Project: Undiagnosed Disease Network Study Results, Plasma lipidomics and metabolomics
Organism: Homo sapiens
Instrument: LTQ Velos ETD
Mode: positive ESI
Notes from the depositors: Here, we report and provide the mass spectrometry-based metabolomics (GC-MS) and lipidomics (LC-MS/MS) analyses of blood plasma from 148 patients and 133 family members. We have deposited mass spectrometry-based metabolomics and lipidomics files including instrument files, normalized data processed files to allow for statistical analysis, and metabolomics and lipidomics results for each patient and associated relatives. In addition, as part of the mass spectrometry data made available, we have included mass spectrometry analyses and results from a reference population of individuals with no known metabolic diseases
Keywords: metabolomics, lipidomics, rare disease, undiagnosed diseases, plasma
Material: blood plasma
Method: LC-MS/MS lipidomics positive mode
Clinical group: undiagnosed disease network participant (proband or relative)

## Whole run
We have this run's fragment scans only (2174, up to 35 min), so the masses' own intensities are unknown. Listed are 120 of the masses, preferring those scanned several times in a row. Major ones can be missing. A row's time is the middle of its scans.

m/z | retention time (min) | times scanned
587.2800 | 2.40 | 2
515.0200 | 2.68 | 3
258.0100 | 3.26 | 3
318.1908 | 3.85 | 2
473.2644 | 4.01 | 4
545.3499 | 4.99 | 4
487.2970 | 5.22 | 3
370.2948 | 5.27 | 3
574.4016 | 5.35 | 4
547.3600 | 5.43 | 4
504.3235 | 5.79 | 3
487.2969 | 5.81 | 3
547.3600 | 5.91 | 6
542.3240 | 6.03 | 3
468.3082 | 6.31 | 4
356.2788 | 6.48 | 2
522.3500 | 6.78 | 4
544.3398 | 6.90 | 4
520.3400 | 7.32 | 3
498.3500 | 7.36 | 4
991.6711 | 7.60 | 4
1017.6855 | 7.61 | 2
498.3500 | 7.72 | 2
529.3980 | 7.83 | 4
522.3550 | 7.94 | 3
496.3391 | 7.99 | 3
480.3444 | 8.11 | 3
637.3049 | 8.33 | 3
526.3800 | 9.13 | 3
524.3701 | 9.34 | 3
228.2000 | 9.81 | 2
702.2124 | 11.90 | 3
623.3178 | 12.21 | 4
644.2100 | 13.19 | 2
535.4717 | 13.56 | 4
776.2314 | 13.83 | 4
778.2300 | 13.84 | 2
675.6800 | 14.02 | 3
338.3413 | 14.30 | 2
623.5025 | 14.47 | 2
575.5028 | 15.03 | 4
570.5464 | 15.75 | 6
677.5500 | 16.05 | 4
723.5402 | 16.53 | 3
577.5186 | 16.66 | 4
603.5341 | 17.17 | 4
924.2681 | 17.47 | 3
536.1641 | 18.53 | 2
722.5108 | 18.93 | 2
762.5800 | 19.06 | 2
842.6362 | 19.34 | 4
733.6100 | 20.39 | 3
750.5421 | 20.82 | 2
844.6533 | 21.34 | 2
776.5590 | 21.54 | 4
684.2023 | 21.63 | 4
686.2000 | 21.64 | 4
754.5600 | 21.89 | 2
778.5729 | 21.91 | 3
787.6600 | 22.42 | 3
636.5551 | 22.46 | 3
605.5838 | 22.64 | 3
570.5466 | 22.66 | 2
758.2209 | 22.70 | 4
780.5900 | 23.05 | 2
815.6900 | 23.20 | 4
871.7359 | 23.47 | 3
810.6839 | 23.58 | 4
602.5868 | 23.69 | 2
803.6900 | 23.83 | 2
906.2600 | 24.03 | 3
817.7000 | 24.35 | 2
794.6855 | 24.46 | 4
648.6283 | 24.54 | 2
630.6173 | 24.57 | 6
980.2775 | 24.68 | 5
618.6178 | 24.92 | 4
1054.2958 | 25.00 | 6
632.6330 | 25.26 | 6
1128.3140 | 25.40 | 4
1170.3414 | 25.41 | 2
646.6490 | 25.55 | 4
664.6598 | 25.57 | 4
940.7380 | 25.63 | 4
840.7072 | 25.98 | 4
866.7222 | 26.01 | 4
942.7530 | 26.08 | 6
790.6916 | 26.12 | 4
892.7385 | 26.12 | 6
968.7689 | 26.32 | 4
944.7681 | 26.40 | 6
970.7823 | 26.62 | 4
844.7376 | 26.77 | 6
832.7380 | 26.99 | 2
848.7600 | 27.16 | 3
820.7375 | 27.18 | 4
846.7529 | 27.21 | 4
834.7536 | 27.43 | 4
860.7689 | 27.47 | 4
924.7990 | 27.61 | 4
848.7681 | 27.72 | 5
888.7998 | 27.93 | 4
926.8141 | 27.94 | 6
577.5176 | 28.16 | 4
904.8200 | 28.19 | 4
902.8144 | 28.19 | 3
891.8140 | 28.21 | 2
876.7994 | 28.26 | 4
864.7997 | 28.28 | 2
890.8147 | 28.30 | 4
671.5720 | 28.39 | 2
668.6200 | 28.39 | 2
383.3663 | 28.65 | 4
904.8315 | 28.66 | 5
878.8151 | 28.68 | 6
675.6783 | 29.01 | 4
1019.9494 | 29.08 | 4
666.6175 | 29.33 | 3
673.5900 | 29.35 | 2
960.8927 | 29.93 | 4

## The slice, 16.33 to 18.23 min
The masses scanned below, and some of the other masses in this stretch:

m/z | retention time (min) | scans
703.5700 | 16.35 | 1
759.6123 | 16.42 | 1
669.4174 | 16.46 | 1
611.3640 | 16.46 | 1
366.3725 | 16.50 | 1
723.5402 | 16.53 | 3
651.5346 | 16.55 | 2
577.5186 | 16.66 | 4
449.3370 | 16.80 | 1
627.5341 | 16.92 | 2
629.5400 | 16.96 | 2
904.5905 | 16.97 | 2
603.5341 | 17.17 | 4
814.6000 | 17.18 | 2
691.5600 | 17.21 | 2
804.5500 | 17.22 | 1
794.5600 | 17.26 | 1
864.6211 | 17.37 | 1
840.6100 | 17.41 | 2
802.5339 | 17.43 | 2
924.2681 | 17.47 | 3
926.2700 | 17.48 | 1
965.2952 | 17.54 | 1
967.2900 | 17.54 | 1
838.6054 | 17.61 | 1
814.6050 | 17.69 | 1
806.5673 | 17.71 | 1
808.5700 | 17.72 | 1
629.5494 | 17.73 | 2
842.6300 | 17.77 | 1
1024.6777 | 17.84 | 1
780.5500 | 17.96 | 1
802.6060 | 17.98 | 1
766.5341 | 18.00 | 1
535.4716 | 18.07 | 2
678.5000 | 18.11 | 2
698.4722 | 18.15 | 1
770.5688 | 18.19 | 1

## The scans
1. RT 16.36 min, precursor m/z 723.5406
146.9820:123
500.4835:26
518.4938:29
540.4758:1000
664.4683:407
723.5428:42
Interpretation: Tentatively the lipid SM 34:2;O2 (C39H77N2O6P, [M+Na]+). Confidence 0.55.
Annotated peaks:
  146.9820: C2H5NaO4P+
  664.4683: C36H68NNaO6P+ (loss of C3H9N)
  723.5428: precursor

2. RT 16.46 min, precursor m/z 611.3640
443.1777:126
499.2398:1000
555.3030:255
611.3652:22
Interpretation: Ion formula probably C40H52O3P+. Confidence 0.66.
Annotated peaks:
  443.1777: C28H28O3P+
  499.2398: C32H36O3P+
  555.3030: C36H44O3P+ (loss of C4H8)
  611.3652: precursor
Possible structures for C40H51O3P [M+H]+ (probability):
  CC(C)(C)c1ccc(OP(Oc2ccc(-c3ccccc3)cc2)Oc2ccc(C(C)(C)C)cc2C(C)(C)C)c(C(C)(C)C)c1 (in silico) 0.10
  something else 0.90

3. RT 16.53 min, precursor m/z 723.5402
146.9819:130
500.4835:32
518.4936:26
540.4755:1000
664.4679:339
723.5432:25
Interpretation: Tentatively the lipid SM 34:2;O2 (C39H77N2O6P, [M+Na]+). Confidence 0.54.
Annotated peaks:
  146.9819: C2H5NaO4P+
  540.4755: C34H63NNaO2+
  664.4679: C36H68NNaO6P+ (loss of C3H9N)
  723.5432: precursor

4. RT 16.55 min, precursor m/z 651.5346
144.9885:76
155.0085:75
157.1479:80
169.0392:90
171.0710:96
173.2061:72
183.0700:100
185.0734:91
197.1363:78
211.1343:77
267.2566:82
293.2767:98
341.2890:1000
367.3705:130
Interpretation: The ion is C43H71O4+. A better scan would help confirm this. Some main peaks are unassigned, so the spectrum may be mixed.

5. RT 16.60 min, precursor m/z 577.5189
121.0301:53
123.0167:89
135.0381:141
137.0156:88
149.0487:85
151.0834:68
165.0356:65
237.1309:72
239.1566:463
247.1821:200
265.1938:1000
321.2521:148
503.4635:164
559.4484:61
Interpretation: The ion is C37H69O4+. A better scan would help confirm this.

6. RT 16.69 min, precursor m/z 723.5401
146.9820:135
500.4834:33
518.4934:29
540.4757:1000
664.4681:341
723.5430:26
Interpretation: Tentatively the lipid SM 34:2;O2 (C39H77N2O6P, [M+Na]+). Confidence 0.54.
Annotated peaks:
  146.9820: C2H5NaO4P+
  664.4681: C36H68NNaO6P+ (loss of C3H9N)
  723.5430: precursor

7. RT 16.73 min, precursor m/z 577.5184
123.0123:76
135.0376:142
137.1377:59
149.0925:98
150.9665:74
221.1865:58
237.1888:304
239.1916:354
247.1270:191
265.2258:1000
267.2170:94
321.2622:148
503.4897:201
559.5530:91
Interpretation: The ion is C37H69O4+. A better scan would help confirm this. Some main peaks are unassigned, so the spectrum may be mixed.

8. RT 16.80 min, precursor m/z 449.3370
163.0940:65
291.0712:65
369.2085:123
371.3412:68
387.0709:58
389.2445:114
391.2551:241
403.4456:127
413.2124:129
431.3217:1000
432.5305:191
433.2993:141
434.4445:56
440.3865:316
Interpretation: Ion formula probably C26H45N2O4+. Some main peaks are unassigned, so the spectrum may be mixed.

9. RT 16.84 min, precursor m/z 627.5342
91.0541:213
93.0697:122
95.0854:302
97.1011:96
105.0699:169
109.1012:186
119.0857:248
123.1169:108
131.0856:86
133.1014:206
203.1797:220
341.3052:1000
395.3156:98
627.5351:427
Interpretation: Ion formula probably C41H71O4+.
Annotated peaks:
  91.0541: C7H7+
  93.0697: C7H9+
  95.0854: C7H11+
  97.1011: C7H13+
  105.0699: C8H9+
  109.1012: C8H13+
  119.0857: C9H11+
  123.1169: C9H15+
  131.0856: C10H11+
  133.1014: C10H13+
  203.1797: C15H23+
  341.3052: C21H41O3+
  395.3156: C24H43O4+
  627.5351: precursor

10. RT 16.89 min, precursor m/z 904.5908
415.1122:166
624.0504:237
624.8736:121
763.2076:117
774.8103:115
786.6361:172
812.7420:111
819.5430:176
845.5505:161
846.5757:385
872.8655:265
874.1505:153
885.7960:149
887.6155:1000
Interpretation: Ion formula probably C47H87NO13P+. Some main peaks are unassigned, so the spectrum may be mixed.

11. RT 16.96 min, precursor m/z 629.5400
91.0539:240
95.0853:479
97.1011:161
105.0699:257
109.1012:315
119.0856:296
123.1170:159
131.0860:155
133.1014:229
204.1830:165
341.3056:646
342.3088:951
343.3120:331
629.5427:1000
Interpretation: Ion formula probably C41H71O4+. The selected precursor is its M+2 isotope peak. Confidence 0.85.

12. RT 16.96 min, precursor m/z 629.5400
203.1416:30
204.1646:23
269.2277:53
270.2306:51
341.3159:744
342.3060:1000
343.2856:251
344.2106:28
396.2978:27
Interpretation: Ion formula probably C41H71O4+. The selected precursor is its M+2 isotope peak.

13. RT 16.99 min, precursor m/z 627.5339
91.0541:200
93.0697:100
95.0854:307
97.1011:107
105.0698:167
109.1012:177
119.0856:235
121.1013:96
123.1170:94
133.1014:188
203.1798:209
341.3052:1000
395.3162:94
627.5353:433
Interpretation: Ion formula probably C41H71O4+.
Annotated peaks:
  91.0541: C7H7+
  93.0697: C7H9+
  95.0854: C7H11+
  97.1011: C7H13+
  105.0698: C8H9+
  109.1012: C8H13+
  119.0856: C9H11+
  121.1013: C9H13+
  123.1170: C9H15+
  133.1014: C10H13+
  203.1798: C15H23+
  341.3052: C21H41O3+
  395.3162: C24H43O4+
  627.5353: precursor

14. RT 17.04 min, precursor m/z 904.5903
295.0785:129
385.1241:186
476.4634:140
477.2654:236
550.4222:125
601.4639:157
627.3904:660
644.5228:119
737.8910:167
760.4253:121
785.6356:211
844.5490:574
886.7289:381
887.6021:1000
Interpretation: Ion formula probably C47H87NO13P+. Confidence 0.56.
Annotated peaks:
  295.0785: C7H20O10P+
  477.2654: C30H37O5+
  550.4222: C29H61NO6P+
  601.4639: C37H64NO3P+•
  627.3904: C33H58NO8P+•
  844.5490: C45H81O12P+•

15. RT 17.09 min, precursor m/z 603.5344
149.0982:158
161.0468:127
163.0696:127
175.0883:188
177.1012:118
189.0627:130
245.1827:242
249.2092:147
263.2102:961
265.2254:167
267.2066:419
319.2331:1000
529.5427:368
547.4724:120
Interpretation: Ion formula probably C39H71O4+. Some main peaks are unassigned, so the spectrum may be mixed.

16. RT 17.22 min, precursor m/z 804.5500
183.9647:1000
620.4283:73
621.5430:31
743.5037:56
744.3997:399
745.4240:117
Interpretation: Likely formula C46H78NO8P ([M+H]+, ion C46H79NO8P+). A better scan would help confirm this. Confidence 0.82.
Annotated peaks:
  183.9647: C2H3NO7P+
  620.4283: C32H63NO8P+
  743.5037: C44H72O7P+ (loss of C2H7NO)

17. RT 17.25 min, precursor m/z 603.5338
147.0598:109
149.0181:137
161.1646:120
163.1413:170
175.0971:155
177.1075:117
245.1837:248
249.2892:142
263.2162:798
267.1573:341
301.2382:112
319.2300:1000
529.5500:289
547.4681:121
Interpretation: The ion is C39H71O4+. A better scan would help confirm this. Some main peaks are unassigned, so the spectrum may be mixed.

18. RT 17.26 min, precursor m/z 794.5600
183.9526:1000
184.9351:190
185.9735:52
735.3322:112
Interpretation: Ion formula probably C45H79NO8P+. The selected precursor is its M+2 isotope peak.

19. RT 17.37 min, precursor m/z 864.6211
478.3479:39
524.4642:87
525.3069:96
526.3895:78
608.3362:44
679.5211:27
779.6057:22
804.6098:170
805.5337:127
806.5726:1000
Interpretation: Ion formula probably C46H90NO11S+. A better scan would help confirm this. Some main peaks are unassigned, so the spectrum may be mixed.

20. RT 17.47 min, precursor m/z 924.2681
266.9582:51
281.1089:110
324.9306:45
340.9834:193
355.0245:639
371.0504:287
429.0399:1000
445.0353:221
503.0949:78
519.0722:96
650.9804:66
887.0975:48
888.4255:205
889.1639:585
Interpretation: Reads as siloxane background ion. A better scan would help confirm this. Confidence 0.93.

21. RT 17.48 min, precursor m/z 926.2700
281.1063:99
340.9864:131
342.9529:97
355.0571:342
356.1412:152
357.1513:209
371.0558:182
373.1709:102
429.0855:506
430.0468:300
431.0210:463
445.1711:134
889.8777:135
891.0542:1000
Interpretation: Reads as siloxane background ion. A better scan would help confirm this. Confidence 0.91.

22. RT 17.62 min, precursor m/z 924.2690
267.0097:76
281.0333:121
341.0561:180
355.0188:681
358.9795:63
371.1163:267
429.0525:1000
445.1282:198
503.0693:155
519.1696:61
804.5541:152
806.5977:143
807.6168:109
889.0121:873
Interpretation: Reads as siloxane background ion. A better scan would help confirm this. Confidence 0.93.

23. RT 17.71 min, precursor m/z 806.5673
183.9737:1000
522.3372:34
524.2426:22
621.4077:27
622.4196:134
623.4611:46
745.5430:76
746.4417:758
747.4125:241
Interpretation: Ion formula probably C46H81NO8P+. A better scan would help confirm this. Some main peaks are unassigned, so the spectrum may be mixed.

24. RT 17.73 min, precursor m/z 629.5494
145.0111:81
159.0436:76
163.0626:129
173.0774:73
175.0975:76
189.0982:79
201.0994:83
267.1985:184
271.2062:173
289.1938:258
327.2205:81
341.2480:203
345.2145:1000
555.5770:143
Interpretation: Ion formula probably C41H73O4+. Some main peaks are unassigned, so the spectrum may be mixed.

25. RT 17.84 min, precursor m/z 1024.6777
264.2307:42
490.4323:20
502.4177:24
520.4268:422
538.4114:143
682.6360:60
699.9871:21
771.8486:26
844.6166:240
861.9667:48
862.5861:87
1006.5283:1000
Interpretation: Ion formula probably C52H98NO18+. A better scan would help confirm this. Some main peaks are unassigned, so the spectrum may be mixed.

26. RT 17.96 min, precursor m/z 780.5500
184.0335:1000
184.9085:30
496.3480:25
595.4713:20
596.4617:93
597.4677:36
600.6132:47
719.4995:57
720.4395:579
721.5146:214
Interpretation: Ion formula probably C44H79NO8P+. A better scan would help confirm this.

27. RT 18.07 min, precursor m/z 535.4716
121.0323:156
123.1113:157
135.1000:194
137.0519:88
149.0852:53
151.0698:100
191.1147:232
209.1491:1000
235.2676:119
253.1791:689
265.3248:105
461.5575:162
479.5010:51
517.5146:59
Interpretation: The ion is C34H63O4+. A better scan would help confirm this. Some main peaks are unassigned, so the spectrum may be mixed.

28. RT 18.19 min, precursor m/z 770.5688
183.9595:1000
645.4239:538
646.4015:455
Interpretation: Ion formula probably C43H81NO8P+. Some main peaks are unassigned, so the spectrum may be mixed.

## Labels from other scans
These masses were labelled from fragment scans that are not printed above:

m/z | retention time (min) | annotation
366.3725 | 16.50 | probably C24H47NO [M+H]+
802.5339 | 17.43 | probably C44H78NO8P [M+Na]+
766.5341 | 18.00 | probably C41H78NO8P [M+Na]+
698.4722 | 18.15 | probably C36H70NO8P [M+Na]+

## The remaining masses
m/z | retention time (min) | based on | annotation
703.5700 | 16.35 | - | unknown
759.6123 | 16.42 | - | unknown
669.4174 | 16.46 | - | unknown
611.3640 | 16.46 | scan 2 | tentatively C40H52O3P+
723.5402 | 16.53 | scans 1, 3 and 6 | tentatively SM 34:2;O2, C39H77N2O6P [M+Na]+
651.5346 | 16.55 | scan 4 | probably C43H71O4+ (the spectrum may be mixed)
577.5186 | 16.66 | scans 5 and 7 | probably C37H69O4+
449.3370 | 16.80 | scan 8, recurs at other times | tentatively C26H45N2O4+ (the spectrum may be mixed) (perhaps background, or a peak's tail)
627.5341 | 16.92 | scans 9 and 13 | tentatively C41H71O4+
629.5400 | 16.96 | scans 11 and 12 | perhaps an isotope peak of C41H71O4+
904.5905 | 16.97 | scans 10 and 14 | tentatively C47H87NO13P+ (the spectrum may be mixed)
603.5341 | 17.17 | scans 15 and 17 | tentatively C39H71O4+ (the spectrum may be mixed)
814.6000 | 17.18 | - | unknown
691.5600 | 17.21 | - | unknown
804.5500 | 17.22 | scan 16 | probably C46H78NO8P [M+H]+
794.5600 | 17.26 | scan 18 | perhaps an isotope peak of C45H79NO8P+
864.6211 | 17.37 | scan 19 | tentatively C46H90NO11S+ (the spectrum may be mixed)
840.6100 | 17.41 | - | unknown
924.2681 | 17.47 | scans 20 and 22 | probably a siloxane background ion
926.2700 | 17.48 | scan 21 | probably a siloxane background ion
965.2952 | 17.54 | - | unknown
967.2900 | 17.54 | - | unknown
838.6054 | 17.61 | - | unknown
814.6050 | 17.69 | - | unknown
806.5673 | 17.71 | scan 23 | tentatively C46H81NO8P+ (the spectrum may be mixed)
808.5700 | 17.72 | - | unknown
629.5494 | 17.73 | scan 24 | tentatively C41H73O4+ (the spectrum may be mixed)
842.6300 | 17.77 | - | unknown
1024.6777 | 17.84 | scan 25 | tentatively C52H98NO18+ (the spectrum may be mixed)
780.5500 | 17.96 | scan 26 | tentatively C44H79NO8P+
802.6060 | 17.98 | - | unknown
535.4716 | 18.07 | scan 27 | probably C34H63O4+ (the spectrum may be mixed)
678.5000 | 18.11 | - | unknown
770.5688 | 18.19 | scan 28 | tentatively C43H81NO8P+ (the spectrum may be mixed)